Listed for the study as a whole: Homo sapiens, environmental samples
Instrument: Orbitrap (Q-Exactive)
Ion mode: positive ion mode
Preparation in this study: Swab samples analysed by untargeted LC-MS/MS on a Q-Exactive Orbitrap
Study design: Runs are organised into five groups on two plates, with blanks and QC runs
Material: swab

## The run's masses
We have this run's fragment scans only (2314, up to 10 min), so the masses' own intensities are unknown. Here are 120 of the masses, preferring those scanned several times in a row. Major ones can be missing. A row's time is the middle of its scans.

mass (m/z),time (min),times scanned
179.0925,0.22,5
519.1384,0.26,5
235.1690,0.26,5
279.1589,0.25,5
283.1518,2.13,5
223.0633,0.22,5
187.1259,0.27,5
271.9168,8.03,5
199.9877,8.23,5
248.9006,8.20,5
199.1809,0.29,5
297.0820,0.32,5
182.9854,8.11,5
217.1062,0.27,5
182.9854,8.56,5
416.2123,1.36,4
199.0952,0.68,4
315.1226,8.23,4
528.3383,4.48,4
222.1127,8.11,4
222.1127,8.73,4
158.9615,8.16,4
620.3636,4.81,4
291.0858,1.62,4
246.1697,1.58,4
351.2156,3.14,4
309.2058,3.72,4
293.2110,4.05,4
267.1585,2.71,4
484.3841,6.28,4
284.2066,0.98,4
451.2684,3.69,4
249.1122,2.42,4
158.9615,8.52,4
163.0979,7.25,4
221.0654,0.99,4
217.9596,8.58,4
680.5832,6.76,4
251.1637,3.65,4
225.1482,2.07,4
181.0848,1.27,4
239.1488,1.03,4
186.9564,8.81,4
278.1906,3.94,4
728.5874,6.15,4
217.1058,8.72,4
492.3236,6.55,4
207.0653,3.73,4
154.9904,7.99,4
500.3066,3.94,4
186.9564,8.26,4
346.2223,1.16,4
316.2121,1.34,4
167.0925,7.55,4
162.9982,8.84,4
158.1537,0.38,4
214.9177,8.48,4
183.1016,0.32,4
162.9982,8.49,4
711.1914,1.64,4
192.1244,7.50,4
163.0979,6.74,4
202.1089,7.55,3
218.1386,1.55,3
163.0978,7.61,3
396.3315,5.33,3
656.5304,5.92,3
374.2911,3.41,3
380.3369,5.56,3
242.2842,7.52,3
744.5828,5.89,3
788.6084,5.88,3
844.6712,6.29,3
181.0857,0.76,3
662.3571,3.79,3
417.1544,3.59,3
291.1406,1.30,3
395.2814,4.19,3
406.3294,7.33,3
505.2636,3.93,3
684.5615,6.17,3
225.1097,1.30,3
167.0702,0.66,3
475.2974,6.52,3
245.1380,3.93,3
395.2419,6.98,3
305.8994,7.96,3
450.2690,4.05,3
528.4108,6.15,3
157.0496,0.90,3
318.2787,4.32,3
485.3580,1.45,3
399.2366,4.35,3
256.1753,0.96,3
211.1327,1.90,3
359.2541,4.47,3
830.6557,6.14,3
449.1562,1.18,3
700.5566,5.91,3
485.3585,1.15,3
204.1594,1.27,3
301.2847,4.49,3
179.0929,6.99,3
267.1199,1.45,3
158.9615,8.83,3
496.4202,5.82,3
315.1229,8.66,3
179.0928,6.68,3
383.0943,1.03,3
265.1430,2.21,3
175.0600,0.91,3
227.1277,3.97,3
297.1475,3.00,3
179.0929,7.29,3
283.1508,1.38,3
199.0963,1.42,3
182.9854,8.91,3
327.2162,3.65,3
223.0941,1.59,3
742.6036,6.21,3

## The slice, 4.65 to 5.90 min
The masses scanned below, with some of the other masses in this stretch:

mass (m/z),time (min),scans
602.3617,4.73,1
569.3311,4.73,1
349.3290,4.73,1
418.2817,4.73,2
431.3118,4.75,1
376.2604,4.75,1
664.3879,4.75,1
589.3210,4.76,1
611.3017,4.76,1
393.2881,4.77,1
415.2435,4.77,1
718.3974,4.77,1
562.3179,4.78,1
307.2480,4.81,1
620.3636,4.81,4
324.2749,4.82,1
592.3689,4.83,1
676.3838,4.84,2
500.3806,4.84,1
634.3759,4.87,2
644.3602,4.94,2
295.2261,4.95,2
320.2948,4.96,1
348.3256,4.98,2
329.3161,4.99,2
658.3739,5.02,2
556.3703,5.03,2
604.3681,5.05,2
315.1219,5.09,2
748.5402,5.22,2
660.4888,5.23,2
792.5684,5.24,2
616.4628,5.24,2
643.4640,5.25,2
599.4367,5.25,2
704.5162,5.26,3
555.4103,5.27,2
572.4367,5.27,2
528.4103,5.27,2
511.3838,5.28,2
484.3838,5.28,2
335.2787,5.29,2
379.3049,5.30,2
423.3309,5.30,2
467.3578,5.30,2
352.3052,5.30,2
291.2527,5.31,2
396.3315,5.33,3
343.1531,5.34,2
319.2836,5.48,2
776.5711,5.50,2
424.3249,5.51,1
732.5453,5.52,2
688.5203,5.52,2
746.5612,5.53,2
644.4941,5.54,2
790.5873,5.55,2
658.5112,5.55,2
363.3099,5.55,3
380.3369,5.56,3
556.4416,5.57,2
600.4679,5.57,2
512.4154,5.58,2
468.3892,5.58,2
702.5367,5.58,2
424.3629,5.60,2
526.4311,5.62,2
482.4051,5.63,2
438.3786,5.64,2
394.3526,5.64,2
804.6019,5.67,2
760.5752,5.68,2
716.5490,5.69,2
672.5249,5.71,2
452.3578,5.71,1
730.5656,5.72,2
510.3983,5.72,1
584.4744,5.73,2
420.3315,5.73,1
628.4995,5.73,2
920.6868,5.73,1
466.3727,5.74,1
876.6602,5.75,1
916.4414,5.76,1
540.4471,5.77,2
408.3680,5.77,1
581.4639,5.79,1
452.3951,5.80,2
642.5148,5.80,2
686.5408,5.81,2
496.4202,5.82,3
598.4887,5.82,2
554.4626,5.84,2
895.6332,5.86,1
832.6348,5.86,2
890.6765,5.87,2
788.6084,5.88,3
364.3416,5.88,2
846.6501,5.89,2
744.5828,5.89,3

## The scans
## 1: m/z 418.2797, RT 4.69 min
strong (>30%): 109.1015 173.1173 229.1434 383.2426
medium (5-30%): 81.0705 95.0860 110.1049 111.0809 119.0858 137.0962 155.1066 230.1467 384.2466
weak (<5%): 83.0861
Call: Best ion formula, uncertain: C21H40NO7+.
Fragment ions:
- 81.0705 C6H9+
- 83.0861 C6H11+
- 95.0860 C7H11+
- 109.1015 C8H13+
- 111.0809 C7H11O+
- 119.0858 C9H11+
- 137.0962 C9H13O+
- 155.1066 C9H15O2+
- 173.1173 C9H17O3+
- 229.1434 C12H21O4+ (C9H19NO3 lost)
- 383.2426 C21H35O6+ (H2O + NH3 lost)

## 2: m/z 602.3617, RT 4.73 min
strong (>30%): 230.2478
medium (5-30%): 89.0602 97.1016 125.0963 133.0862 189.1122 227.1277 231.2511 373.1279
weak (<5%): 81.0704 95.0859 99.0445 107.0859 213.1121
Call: Fragments with one fitting formula: 125.0963 C8H13O+, 97.1016 C7H13+, 89.0602 C4H9O2+. No confident formula. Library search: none.

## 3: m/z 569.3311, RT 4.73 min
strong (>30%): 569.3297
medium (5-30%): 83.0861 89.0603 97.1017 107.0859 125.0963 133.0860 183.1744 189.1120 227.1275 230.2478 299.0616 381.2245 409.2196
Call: Best ion formula, uncertain: C28H50NaO10+.
Fragment ions:
- 83.0861 C6H11+
- 89.0603 C4H9O2+
- 97.1017 C7H13+
- 107.0859 C8H11+
- 125.0963 C8H13O+
- 183.1744 C12H23O+
- 189.1120 C9H17O4+
- 227.1275 C12H19O4+
- 381.2245 C19H34NaO6+ (C9H16O4 lost)
- 409.2196 C20H34NaO7+ (C8H16O3 lost)
- 569.3297 C28H50NaO10+ precursor

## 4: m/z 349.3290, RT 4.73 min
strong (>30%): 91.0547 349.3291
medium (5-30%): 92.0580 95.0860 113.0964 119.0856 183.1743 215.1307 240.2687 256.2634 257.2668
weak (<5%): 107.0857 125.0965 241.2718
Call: Ion C23H42NO+, likely [M]+ of C23H42NO; structure open. The selected precursor is its M+1 isotope peak. Confidence 0.84.

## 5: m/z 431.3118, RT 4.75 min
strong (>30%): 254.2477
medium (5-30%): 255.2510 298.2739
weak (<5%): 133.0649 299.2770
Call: Ion C22H43N2O6+, likely [M+H]+ of C22H42N2O6; structure open. A better scan would help confirm this. Confidence 0.85.
Fragment ions:
- 133.0649 C9H9O+
- 254.2477 C16H32NO+ (C6H11NO5 lost)
- 298.2739 C18H36NO2+ (C4H7NO4 lost)
Ranked candidates for C22H42N2O6 [M+H]+:
- 37% CCCCCCCCCCCCCC(=O)N(CCO)CCN(CC(=O)O)CC(=O)O
- 63% something else

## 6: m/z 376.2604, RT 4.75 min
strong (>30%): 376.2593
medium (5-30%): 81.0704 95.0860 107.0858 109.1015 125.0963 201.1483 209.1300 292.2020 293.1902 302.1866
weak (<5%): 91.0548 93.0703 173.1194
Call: [M+H]+ of C21H33N3O3; best candidate, uncertain: CC(C)(C)C(=O)Nc1cc(NC(=O)C(C)(C)C)cc(NC(=O)C(C)(C)C)c1. A better scan would help confirm this. Confidence 0.56.
Fragment ions:
- 81.0704 C6H9+
- 91.0548 C7H7+
- 93.0703 C7H9+
- 95.0860 C7H11+
- 107.0858 C8H11+
- 109.1015 C8H13+
- 125.0963 C8H13O+
- 173.1194 C12H15N+•
- 201.1483 C11H21O3+ (C10H13N3 lost)
- 292.2020 C16H26N3O2+ (C5H8O lost)
- 302.1866 C17H24N3O2+ (C4H10O lost)
- 376.2593 C21H34N3O3+ precursor
Ranked candidates for C21H33N3O3 [M+H]+:
- 56% CC(C)(C)C(=O)Nc1cc(NC(=O)C(C)(C)C)cc(NC(=O)C(C)(C)C)c1
- 4% N-[3,5-bis(2-methylbutanoylamino)phenyl]-2-methylbutanamide, CCC(C)C(=O)Nc1cc(NC(=O)C(C)CC)cc(NC(=O)C(C)CC)c1
- 40% something else

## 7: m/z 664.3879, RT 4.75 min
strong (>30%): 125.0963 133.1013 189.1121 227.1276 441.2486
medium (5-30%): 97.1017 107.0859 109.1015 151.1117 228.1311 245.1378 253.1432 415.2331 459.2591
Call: Ion C32H58NO13+, likely [M+NH4]+ of C32H54O13; structure open. Confidence 0.99.
Fragment ions:
- 97.1017 C7H13+
- 107.0859 C8H11+
- 109.1015 C8H13+
- 125.0963 C8H13O+
- 151.1117 C10H15O+
- 189.1121 C9H17O4+
- 227.1276 C12H19O4+
- 245.1378 C12H21O5+
- 253.1432 C14H21O4+
- 415.2331 C21H35O8+
- 441.2486 C23H37O8+
- 459.2591 C23H39O9+

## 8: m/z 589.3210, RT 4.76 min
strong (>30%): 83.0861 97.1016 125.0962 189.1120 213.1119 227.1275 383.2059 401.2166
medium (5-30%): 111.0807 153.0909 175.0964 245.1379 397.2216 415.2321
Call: Best ion formula, uncertain: C29H49O12+.
Fragment ions:
- 83.0861 C6H11+
- 97.1016 C7H13+
- 111.0807 C7H11O+
- 125.0962 C8H13O+
- 153.0909 C9H13O2+
- 175.0964 C8H15O4+
- 189.1120 C9H17O4+
- 213.1119 C11H17O4+
- 227.1275 C12H19O4+
- 245.1379 C12H21O5+
- 383.2059 C20H31O7+
- 397.2216 C21H33O7+ (C8H16O5 lost)
- 401.2166 C20H33O8+ (C9H16O4 lost)
- 415.2321 C21H35O8+ (C8H14O4 lost)

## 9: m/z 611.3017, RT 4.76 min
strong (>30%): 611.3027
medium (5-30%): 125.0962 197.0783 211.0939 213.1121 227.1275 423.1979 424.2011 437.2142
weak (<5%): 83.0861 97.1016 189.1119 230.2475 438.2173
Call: Best ion formula, uncertain: C29H48NaO12+.
Fragment ions:
- 83.0861 C6H11+
- 97.1016 C7H13+
- 125.0962 C8H13O+
- 189.1119 C9H17O4+
- 197.0783 C8H14NaO4+
- 211.0939 C9H16NaO4+
- 213.1121 C11H17O4+
- 227.1275 C12H19O4+
- 423.1979 C20H32NaO8+ (C9H16O4 lost)
- 437.2142 C21H34NaO8+ (C8H14O4 lost)
- 611.3027 C29H48NaO12+ precursor

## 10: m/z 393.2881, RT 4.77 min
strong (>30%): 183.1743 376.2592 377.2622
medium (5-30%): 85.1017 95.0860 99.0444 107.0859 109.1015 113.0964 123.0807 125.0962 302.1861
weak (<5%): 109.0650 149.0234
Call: Appears at about the same time as scan 6, and the two masses fit one molecule, C21H33N3O3, as [M+H]+ there and [M+NH4]+ here. Without that clue: Fragments with one fitting formula: 125.0962 C8H13O+, 123.0807 C8H11O+, 113.0964 C7H13O+, 109.1015 C8H13+, 107.0859 C8H11+, 99.0444 C5H7O2+, 95.0860 C7H11+, 85.1017 C6H13+. No confident formula. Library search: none.

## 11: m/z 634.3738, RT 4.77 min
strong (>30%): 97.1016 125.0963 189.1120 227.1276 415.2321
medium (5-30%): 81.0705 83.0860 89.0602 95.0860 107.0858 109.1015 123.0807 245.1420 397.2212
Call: Fragments with one fitting formula: 125.0963 C8H13O+, 123.0807 C8H11O+, 109.1015 C8H13+, 107.0858 C8H11+, 97.1016 C7H13+, 95.0860 C7H11+, 89.0602 C4H9O2+, 83.0860 C6H11+, 81.0705 C6H9+. No confident formula. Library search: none.

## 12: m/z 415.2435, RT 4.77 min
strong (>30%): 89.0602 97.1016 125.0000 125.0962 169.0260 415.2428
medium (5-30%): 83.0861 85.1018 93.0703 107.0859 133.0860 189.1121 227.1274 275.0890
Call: Ion C18H40O8P+, likely [M+H]+ of C18H39O8P; structure open. A better scan would help confirm this. Confidence 0.81.
Fragment ions:
- 83.0861 C6H11+
- 85.1018 C6H13+
- 89.0602 C4H9O2+
- 93.0703 C7H9+
- 97.1016 C7H13+
- 107.0859 C8H11+
- 125.0000 C2H6O4P+
- 125.0962 C8H13O+
- 169.0260 C4H10O5P+
- 189.1121 C9H17O4+
- 227.1274 C12H19O4+
- 275.0890 C8H20O8P+ (C10H20 lost)
- 415.2428 C18H40O8P+ precursor
Ranked candidates for C18H39O8P [M+H]+:
- 46% CCCCCCCCCCOCCOCCOCCOCCOP(=O)(O)O
- 54% something else

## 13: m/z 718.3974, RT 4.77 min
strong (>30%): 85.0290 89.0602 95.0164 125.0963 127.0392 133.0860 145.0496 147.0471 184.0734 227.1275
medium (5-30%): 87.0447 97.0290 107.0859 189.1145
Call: Fragments with one fitting formula: 127.0392 C6H7O3+, 125.0963 C8H13O+, 107.0859 C8H11+, 97.0290 C5H5O2+, 89.0602 C4H9O2+, 87.0447 C4H7O2+, 85.0290 C4H5O2+. Ranked ion formulas (unconfirmed): C39H60NO9S+, score 0.38. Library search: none.

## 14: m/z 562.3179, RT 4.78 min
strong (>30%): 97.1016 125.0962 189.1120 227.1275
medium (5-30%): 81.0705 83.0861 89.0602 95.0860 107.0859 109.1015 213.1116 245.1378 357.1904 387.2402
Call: Fragments with one fitting formula: 125.0962 C8H13O+, 109.1015 C8H13+, 107.0859 C8H11+, 97.1016 C7H13+, 95.0860 C7H11+, 89.0602 C4H9O2+, 83.0861 C6H11+, 81.0705 C6H9+. No confident formula. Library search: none.

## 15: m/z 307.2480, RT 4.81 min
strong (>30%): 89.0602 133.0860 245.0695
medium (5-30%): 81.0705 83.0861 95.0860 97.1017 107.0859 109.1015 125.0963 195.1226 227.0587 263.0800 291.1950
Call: Ion C16H35O5+, likely [M+H]+ of C16H34O5; structure open. Confidence 0.95.
Fragment ions:
- 81.0705 C6H9+
- 83.0861 C6H11+
- 89.0602 C4H9O2+
- 95.0860 C7H11+
- 97.1017 C7H13+
- 107.0859 C8H11+
- 109.1015 C8H13+
- 125.0963 C8H13O+
- 195.1226 C8H19O5+ (C8H16 lost)
Ranked candidates for C16H34O5 [M+H]+:
- 34% CCCCCCCCOCCOCCOCCOCCO
- 66% something else

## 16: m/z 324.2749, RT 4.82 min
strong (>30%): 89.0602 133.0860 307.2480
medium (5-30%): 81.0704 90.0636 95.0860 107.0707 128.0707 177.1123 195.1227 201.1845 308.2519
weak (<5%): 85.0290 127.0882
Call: Comes out with scan 15, and the two masses fit one molecule, C16H34O5, as [M+H]+ there and [M+NH4]+ here. [M+NH4]+ of C16H34O5; best candidate, uncertain: CCCCCCCCOCCOCCOCCOCCO. Confidence 0.61.
Fragment ions:
- 81.0704 C6H9+
- 85.0290 C4H5O2+
- 89.0602 C4H9O2+
- 95.0860 C7H11+
- 107.0707 C4H11O3+
- 177.1123 C8H17O4+
- 195.1227 C8H19O5+ (C8H19N lost)
- 307.2480 C16H35O5+ (NH3 lost)
Ranked candidates for C16H34O5 [M+NH4]+:
- 61% CCCCCCCCOCCOCCOCCOCCO
- 39% something else

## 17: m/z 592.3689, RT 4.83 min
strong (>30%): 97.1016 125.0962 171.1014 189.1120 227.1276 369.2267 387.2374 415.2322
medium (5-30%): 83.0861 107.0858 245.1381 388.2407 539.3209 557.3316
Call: Ion C29H54NO11+, likely [M+NH4]+ of C29H50O11; structure open. Confidence 1.00.
Fragment ions:
- 83.0861 C6H11+
- 97.1016 C7H13+
- 107.0858 C8H11+
- 125.0962 C8H13O+
- 171.1014 C9H15O3+
- 189.1120 C9H17O4+
- 227.1276 C12H19O4+
- 245.1381 C12H21O5+
- 369.2267 C20H33O6+
- 387.2374 C20H35O7+
- 415.2322 C21H35O8+ (C8H19NO3 lost)
- 539.3209 C29H47O9+ (2 H2O + NH3 lost)
- 557.3316 C29H49O10+ (H2O + NH3 lost)

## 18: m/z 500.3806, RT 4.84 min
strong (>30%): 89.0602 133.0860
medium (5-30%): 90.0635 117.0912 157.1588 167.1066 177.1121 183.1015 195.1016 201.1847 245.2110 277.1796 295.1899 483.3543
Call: Ion C24H54NO9+, likely [M+NH4]+ of C24H50O9; structure open. Confidence 1.00.
Fragment ions:
- 89.0602 C4H9O2+
- 117.0912 C6H13O2+
- 157.1588 C10H21O+
- 167.1066 C10H15O2+
- 177.1121 C8H17O4+
- 183.1015 C10H15O3+
- 195.1016 C11H15O3+
- 201.1847 C12H25O2+
- 245.2110 C14H29O3+
- 483.3543 C24H51O9+ (NH3 lost)
Ranked candidates for C24H50O9 [M+NH4]+:
- 37% CCCCCCCCOCCOCCOCCOCCOCCOCCOCCOCCO
- 63% something else

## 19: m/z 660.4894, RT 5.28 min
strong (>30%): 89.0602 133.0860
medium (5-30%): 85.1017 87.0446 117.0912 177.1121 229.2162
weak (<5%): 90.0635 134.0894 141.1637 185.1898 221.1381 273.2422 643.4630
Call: [M+NH4]+ of C32H66O12; a weak lead is CCCCCCCCCCOCCOCCOCCOCCOCCOCCOCCOCCOCCOCCOCCO or something close to it. Confidence 0.59.
Fragment ions:
- 85.1017 C6H13+
- 87.0446 C4H7O2+
- 89.0602 C4H9O2+
- 117.0912 C6H13O2+
- 177.1121 C8H17O4+
- 229.2162 C14H29O2+
- 273.2422 C16H33O3+

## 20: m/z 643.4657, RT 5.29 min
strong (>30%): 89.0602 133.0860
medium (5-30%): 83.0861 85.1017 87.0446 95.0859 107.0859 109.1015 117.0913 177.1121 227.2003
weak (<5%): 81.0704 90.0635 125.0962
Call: Comes out with scan 19, and the two masses fit one molecule, C32H66O12, as [M+NH4]+ there and [M+H]+ here. Without that clue: Fragments with one fitting formula: 117.0913 C6H13O2+, 109.1015 C8H13+, 107.0859 C8H11+, 95.0859 C7H11+, 89.0602 C4H9O2+, 87.0446 C4H7O2+, 85.1017 C6H13+, 83.0861 C6H11+. No confident formula. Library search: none.

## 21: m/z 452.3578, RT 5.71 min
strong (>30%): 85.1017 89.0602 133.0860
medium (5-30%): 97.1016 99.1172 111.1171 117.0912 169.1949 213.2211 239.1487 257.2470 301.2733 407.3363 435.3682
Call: Ion C23H50NO7+, likely [M+NH4]+ of C23H46O7; structure open. Confidence 0.73. Likely class: Carboxylic acids and derivatives.
Fragment ions:
- 85.1017 C6H13+
- 89.0602 C4H9O2+
- 97.1016 C7H13+
- 99.1172 C7H15+
- 111.1171 C8H15+
- 117.0912 C6H13O2+
- 169.1949 C12H25+
- 213.2211 C14H29O+
- 239.1487 C10H23O6+
- 257.2470 C16H33O2+ (C7H17NO5 lost)
- 301.2733 C18H37O3+ (C5H13NO4 lost)
- 407.3363 C22H47O6+ (CH3NO lost)

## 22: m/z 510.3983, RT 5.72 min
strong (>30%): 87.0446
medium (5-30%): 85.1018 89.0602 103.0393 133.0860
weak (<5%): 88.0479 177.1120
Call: [M+NH4]+ of C26H52O8; a weak lead is CCCCCCCCCCCCOCCOCCOCCOCCOCCOCCOC(C)=O or something close to it. Confidence 0.54.
Fragment ions:
- 85.1018 C6H13+
- 87.0446 C4H7O2+
- 89.0602 C4H9O2+
- 103.0393 C4H7O3+
- 177.1120 C8H17O4+

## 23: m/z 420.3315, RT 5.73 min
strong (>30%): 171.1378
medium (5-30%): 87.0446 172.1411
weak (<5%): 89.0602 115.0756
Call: [M+NH4]+ of C22H42O6, probably Triethylene glycol bis(2-ethylhexanoate), CCCCC(CC)C(=O)OCCOCCOCCOC(=O)C(CC)CCCC. A better scan would help confirm this. Confidence 0.74.
Fragment ions:
- 87.0446 C4H7O2+
- 171.1378 C10H19O2+ (*CCOC(=O)C(CC)CCCC)
Ranked candidates for C22H42O6 [M+NH4]+:
- 74% Triethylene glycol bis(2-ethylhexanoate), CCCCC(CC)C(=O)OCCOCCOCCOC(=O)C(CC)CCCC
- 26% something else

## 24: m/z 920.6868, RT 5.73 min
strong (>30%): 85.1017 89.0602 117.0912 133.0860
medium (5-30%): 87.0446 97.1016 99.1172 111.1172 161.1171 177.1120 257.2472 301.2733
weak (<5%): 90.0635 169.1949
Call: [M+NH4]+ of C46H94O16; a weak lead is CCCCCCCCCCCCCCCCOCCOCCOCCOCCOCCOCCOCCOCCOCCOCCOCCOCCOCCOCCOCCO or something close to it. Confidence 0.51.
Fragment ions:
- 85.1017 C6H13+
- 87.0446 C4H7O2+
- 89.0602 C4H9O2+
- 97.1016 C7H13+
- 99.1172 C7H15+
- 111.1172 C8H15+
- 117.0912 C6H13O2+
- 161.1171 C8H17O3+
- 169.1949 C12H25+
- 177.1120 C8H17O4+
- 257.2472 C16H33O2+
- 301.2733 C18H37O3+
Ranked candidates for C46H94O16 [M+NH4]+:
- 37% CCCCCCCCCCCCCCCCOCCOCCOCCOCCOCCOCCOCCOCCOCCOCCOCCOCCOCCOCCOCCO
- 63% something else

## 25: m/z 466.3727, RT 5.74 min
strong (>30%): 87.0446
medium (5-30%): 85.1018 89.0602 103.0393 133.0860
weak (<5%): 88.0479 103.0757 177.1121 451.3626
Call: Best ion formula, uncertain: C24H52NO7+. Confidence 0.52.
Fragment ions:
- 85.1018 C6H13+
- 87.0446 C4H7O2+
- 103.0393 C4H7O3+
- 103.0757 C5H11O2+
Ranked candidates for C24H48O7 [M+NH4]+:
- 31% CCCCCCCCCCCCCCOCCOCCOCCOCCOCC(=O)O
- 69% something else

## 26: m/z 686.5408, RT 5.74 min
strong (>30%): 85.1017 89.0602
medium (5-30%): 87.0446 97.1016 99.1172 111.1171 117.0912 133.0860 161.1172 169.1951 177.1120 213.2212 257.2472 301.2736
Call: [M+NH4]+ of C35H72O11; a weak lead is CCCCCCCCCCCCCCCOCCOCCOCCOCCOCCOCCOCCOCCOCCOCCO or something close to it. Confidence 0.52.
Fragment ions:
- 85.1017 C6H13+
- 87.0446 C4H7O2+
- 89.0602 C4H9O2+
- 97.1016 C7H13+
- 99.1172 C7H15+
- 111.1171 C8H15+
- 117.0912 C6H13O2+
- 161.1172 C8H17O3+
- 169.1951 C12H25+
- 177.1120 C8H17O4+
- 213.2212 C14H29O+
- 257.2472 C16H33O2+
- 301.2736 C18H37O3+

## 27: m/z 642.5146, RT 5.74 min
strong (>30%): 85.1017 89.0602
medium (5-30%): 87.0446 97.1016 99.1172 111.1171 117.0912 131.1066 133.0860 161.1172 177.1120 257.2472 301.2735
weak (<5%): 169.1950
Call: Ion C33H72NO10+, likely [M+NH4]+ of C33H68O10; structure open. Confidence 1.00.
Fragment ions:
- 85.1017 C6H13+
- 87.0446 C4H7O2+
- 89.0602 C4H9O2+
- 97.1016 C7H13+
- 99.1172 C7H15+
- 111.1171 C8H15+
- 117.0912 C6H13O2+
- 131.1066 C7H15O2+
- 161.1172 C8H17O3+
- 169.1950 C12H25+
- 177.1120 C8H17O4+
- 257.2472 C16H33O2+
- 301.2735 C18H37O3+
Ranked candidates for C33H68O10 [M+NH4]+:
- 17% CCCCCCCCCCCCOCCOCCOCCOCCOCCOCCOCCOCCOCCOC(C)C
- 83% something else

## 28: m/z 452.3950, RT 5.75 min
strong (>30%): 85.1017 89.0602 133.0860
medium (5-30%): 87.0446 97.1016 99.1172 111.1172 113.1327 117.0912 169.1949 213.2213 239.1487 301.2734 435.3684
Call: [M+NH4]+ of C24H50O6; a weak lead is CCCCCCCCCCCCCCOCCOCCOCCOCCOCCO or something close to it. Confidence 0.52.
Fragment ions:
- 85.1017 C6H13+
- 87.0446 C4H7O2+
- 97.1016 C7H13+
- 99.1172 C7H15+
- 111.1172 C8H15+
- 113.1327 C8H17+
- 117.0912 C6H13O2+
- 169.1949 C12H25+
- 213.2213 C14H29O+
- 239.1487 C10H23O6+
- 435.3684 C24H51O6+ (NH3 lost)

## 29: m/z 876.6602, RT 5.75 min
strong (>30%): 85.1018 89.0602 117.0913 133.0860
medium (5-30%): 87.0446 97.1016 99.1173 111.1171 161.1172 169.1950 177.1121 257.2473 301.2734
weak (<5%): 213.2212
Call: [M+NH4]+ of C44H90O15; a weak lead is CCCCCCCCCCCCCCCCOCCOCCOCCOCCOCCOCCOCCOCCOCCOCCOCCOCCOCCOCCO or something close to it. Confidence 0.52.
Fragment ions:
- 85.1018 C6H13+
- 87.0446 C4H7O2+
- 89.0602 C4H9O2+
- 97.1016 C7H13+
- 99.1173 C7H15+
- 111.1171 C8H15+
- 117.0913 C6H13O2+
- 161.1172 C8H17O3+
- 169.1950 C12H25+
- 177.1121 C8H17O4+
- 213.2212 C14H29O+
- 257.2473 C16H33O2+
- 301.2734 C18H37O3+
Ranked candidates for C44H90O15 [M+NH4]+:
- 43% CCCCCCCCCCCCCCCCOCCOCCOCCOCCOCCOCCOCCOCCOCCOCCOCCOCCOCCOCCO
- 57% something else

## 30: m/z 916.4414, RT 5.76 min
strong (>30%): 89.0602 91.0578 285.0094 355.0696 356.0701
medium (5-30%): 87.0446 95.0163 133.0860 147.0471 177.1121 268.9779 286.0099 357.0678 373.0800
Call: Fragments with one fitting formula: 89.0602 C4H9O2+, 87.0446 C4H7O2+. No confident formula. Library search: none.

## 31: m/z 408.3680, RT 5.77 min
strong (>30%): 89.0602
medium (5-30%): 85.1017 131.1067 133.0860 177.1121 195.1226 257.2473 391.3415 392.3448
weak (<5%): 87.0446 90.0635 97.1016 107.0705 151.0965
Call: [M+NH4]+ of C22H46O5; a weak lead is 2-[2-[2-(2-tetradecoxyethoxy)ethoxy]ethoxy]ethanol, CCCCCCCCCCCCCCOCCOCCOCCOCCO or something close to it. Confidence 0.69.
Fragment ions:
- 85.1017 C6H13+
- 87.0446 C4H7O2+
- 107.0705 C4H11O3+
- 131.1067 C7H15O2+
- 195.1226 C8H19O5+
- 391.3415 C22H47O5+ (NH3 lost)

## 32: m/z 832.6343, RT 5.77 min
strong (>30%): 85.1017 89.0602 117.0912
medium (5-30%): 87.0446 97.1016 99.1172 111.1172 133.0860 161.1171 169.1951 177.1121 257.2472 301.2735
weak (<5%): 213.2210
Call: [M+NH4]+ of C42H86O14; a weak lead is CCCCCCCCCCCCCCCCOCCOCCOCCOCCOCCOCCOCCOCCOCCOCCOCCOCCOCCO or something close to it. Confidence 0.52. Likely class: Organooxygen compounds.
Fragment ions:
- 85.1017 C6H13+
- 87.0446 C4H7O2+
- 89.0602 C4H9O2+
- 97.1016 C7H13+
- 99.1172 C7H15+
- 111.1172 C8H15+
- 117.0912 C6H13O2+
- 161.1171 C8H17O3+
- 169.1951 C12H25+
- 177.1121 C8H17O4+
- 213.2210 C14H29O+
- 257.2472 C16H33O2+
- 301.2735 C18H37O3+

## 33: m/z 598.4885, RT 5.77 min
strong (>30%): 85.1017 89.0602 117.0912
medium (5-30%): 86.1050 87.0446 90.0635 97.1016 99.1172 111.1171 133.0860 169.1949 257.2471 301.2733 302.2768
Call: Ion C31H68NO9+, likely [M+NH4]+ of C31H64O9; structure open. Confidence 0.98.
Fragment ions:
- 85.1017 C6H13+
- 87.0446 C4H7O2+
- 97.1016 C7H13+
- 99.1172 C7H15+
- 111.1171 C8H15+
- 117.0912 C6H13O2+
- 169.1949 C12H25+
- 257.2471 C16H33O2+
- 301.2733 C18H37O3+
Ranked candidates for C31H64O9 [M+NH4]+:
- 9% CCCCCCCCCCCCOCCOCCOCCOCCOCCOCCOCCOCCOC(C)C
- 4% CCCCCCCCCCCCOCC(C)OCC(C)OCC(C)OCCOCCOCCOCCOCCO
- 87% something else

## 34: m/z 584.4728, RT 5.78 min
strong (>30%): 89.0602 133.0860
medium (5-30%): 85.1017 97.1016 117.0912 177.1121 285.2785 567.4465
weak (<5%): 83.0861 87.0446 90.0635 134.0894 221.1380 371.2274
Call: [M+NH4]+ of C30H62O9; a weak lead is CCCCCCCCCCCCCCOCCOCCOCCOCCOCCOCCOCCOCCO or something close to it. Confidence 0.65.
Fragment ions:
- 85.1017 C6H13+
- 87.0446 C4H7O2+
- 89.0602 C4H9O2+
- 97.1016 C7H13+
- 117.0912 C6H13O2+
- 177.1121 C8H17O4+
- 285.2785 C18H37O2+
- 371.2274 C16H35O9+
- 567.4465 C30H63O9+ (NH3 lost)

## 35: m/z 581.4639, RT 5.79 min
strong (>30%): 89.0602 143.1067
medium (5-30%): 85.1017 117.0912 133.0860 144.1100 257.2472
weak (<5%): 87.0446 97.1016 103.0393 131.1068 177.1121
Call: Elutes with scan 33, and the two masses fit one molecule, C31H64O9, as [M+NH4]+ there and [M+H]+ here. [M+H]+ of C31H64O9; a weak lead is CCCCCCCCCCCCCCCOCCOCCOCCOCCOCCOCCOCCOCCO or something close to it. Confidence 0.51.
Fragment ions:
- 85.1017 C6H13+
- 87.0446 C4H7O2+
- 117.0912 C6H13O2+
- 143.1067 C8H15O2+
- 257.2472 C16H33O2+

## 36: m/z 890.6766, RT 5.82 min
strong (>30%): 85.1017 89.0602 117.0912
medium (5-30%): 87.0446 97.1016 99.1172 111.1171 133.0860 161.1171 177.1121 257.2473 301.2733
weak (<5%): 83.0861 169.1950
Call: [M+NH4]+ of C45H92O15; a weak lead is CCCCCCCCCCCCCCCCCOCCOCCOCCOCCOCCOCCOCCOCCOCCOCCOCCOCCOCCOCCO or something close to it. Confidence 0.52.
Fragment ions:
- 83.0861 C6H11+
- 85.1017 C6H13+
- 87.0446 C4H7O2+
- 89.0602 C4H9O2+
- 97.1016 C7H13+
- 99.1172 C7H15+
- 111.1171 C8H15+
- 117.0912 C6H13O2+
- 161.1171 C8H17O3+
- 169.1950 C12H25+
- 177.1121 C8H17O4+
- 257.2473 C16H33O2+
- 301.2733 C18H37O3+

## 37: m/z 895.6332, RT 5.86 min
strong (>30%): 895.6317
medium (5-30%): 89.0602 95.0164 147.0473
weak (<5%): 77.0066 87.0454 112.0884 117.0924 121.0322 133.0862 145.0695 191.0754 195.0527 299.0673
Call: Elutes with scan 36, and together they fit one molecule, C45H92O15, as [M+NH4]+ there and [M+Na]+ here. So this ion is probably C45H92NaO15+.

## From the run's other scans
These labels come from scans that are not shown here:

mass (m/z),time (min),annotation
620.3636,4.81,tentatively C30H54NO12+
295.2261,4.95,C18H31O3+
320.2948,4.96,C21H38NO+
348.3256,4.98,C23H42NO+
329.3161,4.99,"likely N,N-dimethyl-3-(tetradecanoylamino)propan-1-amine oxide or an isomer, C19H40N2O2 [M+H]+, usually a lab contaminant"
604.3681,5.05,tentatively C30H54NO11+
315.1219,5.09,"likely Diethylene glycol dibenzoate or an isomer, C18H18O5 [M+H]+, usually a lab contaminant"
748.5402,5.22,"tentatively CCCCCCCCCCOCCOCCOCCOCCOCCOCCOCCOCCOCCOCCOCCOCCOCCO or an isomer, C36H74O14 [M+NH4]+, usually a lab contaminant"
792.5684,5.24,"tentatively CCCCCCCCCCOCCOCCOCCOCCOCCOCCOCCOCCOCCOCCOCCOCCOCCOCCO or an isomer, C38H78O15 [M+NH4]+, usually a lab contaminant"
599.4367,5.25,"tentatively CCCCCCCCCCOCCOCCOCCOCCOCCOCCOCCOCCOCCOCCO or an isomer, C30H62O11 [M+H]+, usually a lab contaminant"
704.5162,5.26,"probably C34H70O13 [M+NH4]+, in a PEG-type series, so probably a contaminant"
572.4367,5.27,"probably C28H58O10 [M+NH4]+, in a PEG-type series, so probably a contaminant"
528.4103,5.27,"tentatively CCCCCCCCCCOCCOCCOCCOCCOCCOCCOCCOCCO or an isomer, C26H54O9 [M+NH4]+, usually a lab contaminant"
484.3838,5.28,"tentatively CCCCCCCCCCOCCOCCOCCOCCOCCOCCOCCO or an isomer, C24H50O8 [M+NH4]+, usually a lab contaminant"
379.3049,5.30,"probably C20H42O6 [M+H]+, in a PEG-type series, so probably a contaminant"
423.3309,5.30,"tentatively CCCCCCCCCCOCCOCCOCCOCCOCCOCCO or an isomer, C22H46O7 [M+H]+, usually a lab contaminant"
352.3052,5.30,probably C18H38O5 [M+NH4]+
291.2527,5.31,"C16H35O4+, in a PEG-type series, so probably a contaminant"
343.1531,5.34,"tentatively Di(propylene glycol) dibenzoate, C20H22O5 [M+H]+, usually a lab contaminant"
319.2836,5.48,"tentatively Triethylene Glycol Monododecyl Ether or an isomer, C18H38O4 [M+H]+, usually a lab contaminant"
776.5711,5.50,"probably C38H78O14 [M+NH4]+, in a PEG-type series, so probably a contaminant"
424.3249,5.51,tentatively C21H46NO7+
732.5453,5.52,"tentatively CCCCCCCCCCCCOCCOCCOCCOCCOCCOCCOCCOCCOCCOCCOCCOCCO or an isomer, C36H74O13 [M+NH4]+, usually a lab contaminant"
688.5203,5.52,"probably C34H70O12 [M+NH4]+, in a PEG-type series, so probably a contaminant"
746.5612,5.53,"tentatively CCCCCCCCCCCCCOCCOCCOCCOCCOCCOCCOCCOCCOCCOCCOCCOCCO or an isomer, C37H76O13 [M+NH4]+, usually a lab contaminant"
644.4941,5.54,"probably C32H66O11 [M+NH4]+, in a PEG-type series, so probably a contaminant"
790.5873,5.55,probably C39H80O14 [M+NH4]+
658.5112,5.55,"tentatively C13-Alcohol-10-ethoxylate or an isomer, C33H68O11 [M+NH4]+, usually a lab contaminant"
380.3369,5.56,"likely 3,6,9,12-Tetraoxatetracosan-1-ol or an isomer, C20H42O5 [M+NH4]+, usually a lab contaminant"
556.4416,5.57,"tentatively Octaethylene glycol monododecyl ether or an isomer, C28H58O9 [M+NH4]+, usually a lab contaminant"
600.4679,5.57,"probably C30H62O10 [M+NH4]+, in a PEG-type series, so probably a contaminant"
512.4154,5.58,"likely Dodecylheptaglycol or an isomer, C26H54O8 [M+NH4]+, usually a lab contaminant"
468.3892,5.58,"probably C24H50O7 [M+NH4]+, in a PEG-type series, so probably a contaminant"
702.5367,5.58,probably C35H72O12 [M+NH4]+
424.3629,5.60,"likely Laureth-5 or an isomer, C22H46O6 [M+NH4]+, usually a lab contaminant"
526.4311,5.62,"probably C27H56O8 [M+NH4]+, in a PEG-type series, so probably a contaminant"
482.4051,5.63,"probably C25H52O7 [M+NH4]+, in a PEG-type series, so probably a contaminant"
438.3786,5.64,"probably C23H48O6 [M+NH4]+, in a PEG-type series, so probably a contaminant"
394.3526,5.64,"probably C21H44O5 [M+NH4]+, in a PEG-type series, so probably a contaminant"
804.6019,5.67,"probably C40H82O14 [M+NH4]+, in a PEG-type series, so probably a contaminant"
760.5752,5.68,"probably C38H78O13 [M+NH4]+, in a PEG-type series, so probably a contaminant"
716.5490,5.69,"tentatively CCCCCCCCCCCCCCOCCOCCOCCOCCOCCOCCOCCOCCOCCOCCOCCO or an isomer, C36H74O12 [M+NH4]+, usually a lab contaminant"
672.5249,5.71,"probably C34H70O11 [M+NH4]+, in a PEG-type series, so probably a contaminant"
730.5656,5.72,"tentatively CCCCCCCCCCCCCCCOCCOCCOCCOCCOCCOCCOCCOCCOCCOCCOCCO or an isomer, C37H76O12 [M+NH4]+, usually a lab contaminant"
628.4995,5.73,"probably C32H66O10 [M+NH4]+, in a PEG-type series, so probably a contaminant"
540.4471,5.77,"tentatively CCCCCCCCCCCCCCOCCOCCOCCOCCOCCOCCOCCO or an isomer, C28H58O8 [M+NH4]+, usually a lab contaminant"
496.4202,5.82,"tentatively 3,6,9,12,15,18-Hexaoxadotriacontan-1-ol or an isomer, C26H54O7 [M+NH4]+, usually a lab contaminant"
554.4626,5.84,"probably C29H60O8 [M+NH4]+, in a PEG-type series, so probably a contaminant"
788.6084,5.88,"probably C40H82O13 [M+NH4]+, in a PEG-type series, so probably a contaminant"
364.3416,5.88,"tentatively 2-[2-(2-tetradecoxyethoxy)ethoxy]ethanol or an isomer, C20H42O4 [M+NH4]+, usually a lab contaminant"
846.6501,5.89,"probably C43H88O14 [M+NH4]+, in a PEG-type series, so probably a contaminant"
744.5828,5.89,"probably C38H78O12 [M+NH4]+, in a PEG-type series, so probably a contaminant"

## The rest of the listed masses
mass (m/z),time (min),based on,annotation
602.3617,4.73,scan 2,unlabelled
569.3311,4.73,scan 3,tentatively C28H50NaO10+
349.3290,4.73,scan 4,perhaps an isotope peak of C23H42NO+
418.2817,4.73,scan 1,tentatively C21H40NO7+
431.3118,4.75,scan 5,probably C22H42N2O6 [M+H]+
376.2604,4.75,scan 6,"tentatively CC(C)(C)C(=O)Nc1cc(NC(=O)C(C)(C)C)cc(NC(=O)C(C)(C)C)c1, C21H33N3O3 [M+H]+, usually a lab contaminant"
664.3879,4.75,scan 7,probably C32H54O13 [M+NH4]+
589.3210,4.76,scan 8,tentatively C29H49O12+
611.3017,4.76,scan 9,tentatively C29H48NaO12+
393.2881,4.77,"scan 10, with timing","probably [M+NH4]+ of the molecule that gives 376.2604 (C21H33N3O3), usually a lab contaminant"
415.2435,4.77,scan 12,probably C18H39O8P [M+H]+
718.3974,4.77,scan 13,unlabelled
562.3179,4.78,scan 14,unlabelled
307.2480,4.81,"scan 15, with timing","probably [M+H]+ of the molecule that gives 324.2749 (tentatively CCCCCCCCOCCOCCOCCOCCO), usually a lab contaminant"
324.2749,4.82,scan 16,"tentatively CCCCCCCCOCCOCCOCCOCCO, C16H34O5 [M+NH4]+, usually a lab contaminant"
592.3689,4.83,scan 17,probably C29H50O11 [M+NH4]+
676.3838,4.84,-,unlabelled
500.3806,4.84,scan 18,"probably C24H50O9 [M+NH4]+, in a PEG-type series, so probably a contaminant"
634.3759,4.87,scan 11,unlabelled
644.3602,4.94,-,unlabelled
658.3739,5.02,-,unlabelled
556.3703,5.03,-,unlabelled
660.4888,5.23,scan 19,"tentatively CCCCCCCCCCOCCOCCOCCOCCOCCOCCOCCOCCOCCOCCOCCO or an isomer, C32H66O12 [M+NH4]+, usually a lab contaminant"
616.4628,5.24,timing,"probably [M+NH4]+ of the molecule that gives 599.4367 (tentatively CCCCCCCCCCOCCOCCOCCOCCOCCOCCOCCOCCOCCOCCO or an isomer), usually a lab contaminant"
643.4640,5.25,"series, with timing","probably [M+H]+ of the molecule that gives 660.4888 (tentatively CCCCCCCCCCOCCOCCOCCOCCOCCOCCOCCOCCOCCOCCOCCO or an isomer), usually a lab contaminant"
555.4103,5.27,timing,"probably [M+H]+ of the molecule that gives 572.4367 (C28H58O10), in a PEG-type series, so probably a contaminant"
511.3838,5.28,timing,"probably [M+H]+ of the molecule that gives 528.4103 (tentatively CCCCCCCCCCOCCOCCOCCOCCOCCOCCOCCOCCO or an isomer), usually a lab contaminant"
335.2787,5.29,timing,probably [M+H]+ of the molecule that gives 352.3052 (C18H38O5)
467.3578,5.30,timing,"probably [M+H]+ of the molecule that gives 484.3838 (tentatively CCCCCCCCCCOCCOCCOCCOCCOCCOCCOCCO or an isomer), usually a lab contaminant"
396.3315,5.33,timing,"probably [M+NH4]+ of the molecule that gives 379.3049 (C20H42O6), in a PEG-type series, so probably a contaminant"
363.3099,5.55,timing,"probably [M+H]+ of the molecule that gives 380.3369 (likely 3,6,9,12-Tetraoxatetracosan-1-ol or an isomer), usually a lab contaminant"
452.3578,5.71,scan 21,probably C23H46O7 [M+NH4]+
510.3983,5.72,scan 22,"tentatively CCCCCCCCCCCCOCCOCCOCCOCCOCCOCCOC(C)=O or an isomer, C26H52O8 [M+NH4]+, usually a lab contaminant"
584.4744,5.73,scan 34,"tentatively CCCCCCCCCCCCCCOCCOCCOCCOCCOCCOCCOCCOCCO or an isomer, C30H62O9 [M+NH4]+, usually a lab contaminant"
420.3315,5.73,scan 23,"likely Triethylene glycol bis(2-ethylhexanoate), C22H42O6 [M+NH4]+, usually a lab contaminant"
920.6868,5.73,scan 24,"tentatively CCCCCCCCCCCCCCCCOCCOCCOCCOCCOCCOCCOCCOCCOCCOCCOCCOCCOCCOCCOCCO or an isomer, C46H94O16 [M+NH4]+, usually a lab contaminant"
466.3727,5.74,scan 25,tentatively C24H52NO7+
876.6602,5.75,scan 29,"tentatively CCCCCCCCCCCCCCCCOCCOCCOCCOCCOCCOCCOCCOCCOCCOCCOCCOCCOCCOCCO or an isomer, C44H90O15 [M+NH4]+, usually a lab contaminant"
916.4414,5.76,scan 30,unlabelled
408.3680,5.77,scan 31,"tentatively 2-[2-[2-(2-tetradecoxyethoxy)ethoxy]ethoxy]ethanol or an isomer, C22H46O5 [M+NH4]+, usually a lab contaminant"
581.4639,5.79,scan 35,"tentatively CCCCCCCCCCCCCCCOCCOCCOCCOCCOCCOCCOCCOCCO or an isomer, C31H64O9 [M+H]+, usually a lab contaminant"
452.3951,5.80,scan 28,"tentatively CCCCCCCCCCCCCCOCCOCCOCCOCCOCCO or an isomer, C24H50O6 [M+NH4]+, usually a lab contaminant"
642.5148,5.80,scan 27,"probably C33H68O10 [M+NH4]+, in a PEG-type series, so probably a contaminant"
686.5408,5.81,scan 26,"tentatively CCCCCCCCCCCCCCCOCCOCCOCCOCCOCCOCCOCCOCCOCCOCCO or an isomer, C35H72O11 [M+NH4]+, usually a lab contaminant"
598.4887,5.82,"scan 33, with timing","probably [M+NH4]+ of the molecule that gives 581.4639 (tentatively CCCCCCCCCCCCCCCOCCOCCOCCOCCOCCOCCOCCOCCO or an isomer), usually a lab contaminant"
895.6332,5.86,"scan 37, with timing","probably [M+Na]+ of the molecule that gives 890.6765 (C45H92O15), usually a lab contaminant"
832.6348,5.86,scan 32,"tentatively CCCCCCCCCCCCCCCCOCCOCCOCCOCCOCCOCCOCCOCCOCCOCCOCCOCCOCCO or an isomer, C42H86O14 [M+NH4]+, usually a lab contaminant"
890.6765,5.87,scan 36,"tentatively CCCCCCCCCCCCCCCCCOCCOCCOCCOCCOCCOCCOCCOCCOCCOCCOCCOCCOCCOCCO or an isomer, C45H92O15 [M+NH4]+, usually a lab contaminant"

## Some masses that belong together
- At 4.75 min, 2 masses probably come from one molecule, tentatively CC(C)(C)C(=O)Nc1cc(NC(=O)C(C)(C)C)cc(NC(=O)C(C)(C)C)c1 (C21H33N3O3), usually a lab contaminant: 376.2604 [M+H]+ and 393.2881 [M+NH4]+.
- At 4.82 min, 2 masses probably come from one molecule, tentatively CCCCCCCCOCCOCCOCCOCCO (C16H34O5), usually a lab contaminant: 324.2749 [M+NH4]+ and 307.2480 [M+H]+.
- At 5.23 min, 2 masses probably come from one molecule, tentatively CCCCCCCCCCOCCOCCOCCOCCOCCOCCOCCOCCOCCOCCOCCO or an isomer (C32H66O12), usually a lab contaminant: 660.4888 [M+NH4]+ and 643.4640 [M+H]+.
- At 5.25 min, 2 masses probably come from one molecule, tentatively CCCCCCCCCCOCCOCCOCCOCCOCCOCCOCCOCCOCCOCCO or an isomer (C30H62O11), usually a lab contaminant: 599.4367 [M+H]+ and 616.4628 [M+NH4]+.
- At 5.27 min, 2 masses probably come from one molecule, C28H58O10, in a PEG-type series, so probably a contaminant: 572.4367 [M+NH4]+ and 555.4103 [M+H]+.
- At 5.27 min, 2 masses probably come from one molecule, tentatively CCCCCCCCCCOCCOCCOCCOCCOCCOCCOCCOCCO or an isomer (C26H54O9), usually a lab contaminant: 528.4103 [M+NH4]+ and 511.3838 [M+H]+.
- At 5.28 min, 2 masses probably come from one molecule, tentatively CCCCCCCCCCOCCOCCOCCOCCOCCOCCOCCO or an isomer (C24H50O8), usually a lab contaminant: 484.3838 [M+NH4]+ and 467.3578 [M+H]+.
- At 5.30 min, 2 masses probably come from one molecule, C20H42O6, in a PEG-type series, so probably a contaminant: 379.3049 [M+H]+ and 396.3315 [M+NH4]+.
- At 5.30 min, 2 masses probably come from one molecule, C18H38O5: 352.3052 [M+NH4]+ and 335.2787 [M+H]+.
- At 5.56 min, 2 masses probably come from one molecule, likely 3,6,9,12-Tetraoxatetracosan-1-ol or an isomer (C20H42O5), usually a lab contaminant: 380.3369 [M+NH4]+ and 363.3099 [M+H]+.
- At 5.79 min, 2 masses probably come from one molecule, tentatively CCCCCCCCCCCCCCCOCCOCCOCCOCCOCCOCCOCCOCCO or an isomer (C31H64O9), usually a lab contaminant: 581.4639 [M+H]+ and 598.4887 [M+NH4]+.
- At 5.87 min, 2 masses probably come from one molecule, tentatively CCCCCCCCCCCCCCCCCOCCOCCOCCOCCOCCOCCOCCOCCOCCOCCOCCOCCOCCOCCO or an isomer (C45H92O15), usually a lab contaminant: 890.6765 [M+NH4]+ and 895.6332 [M+Na]+.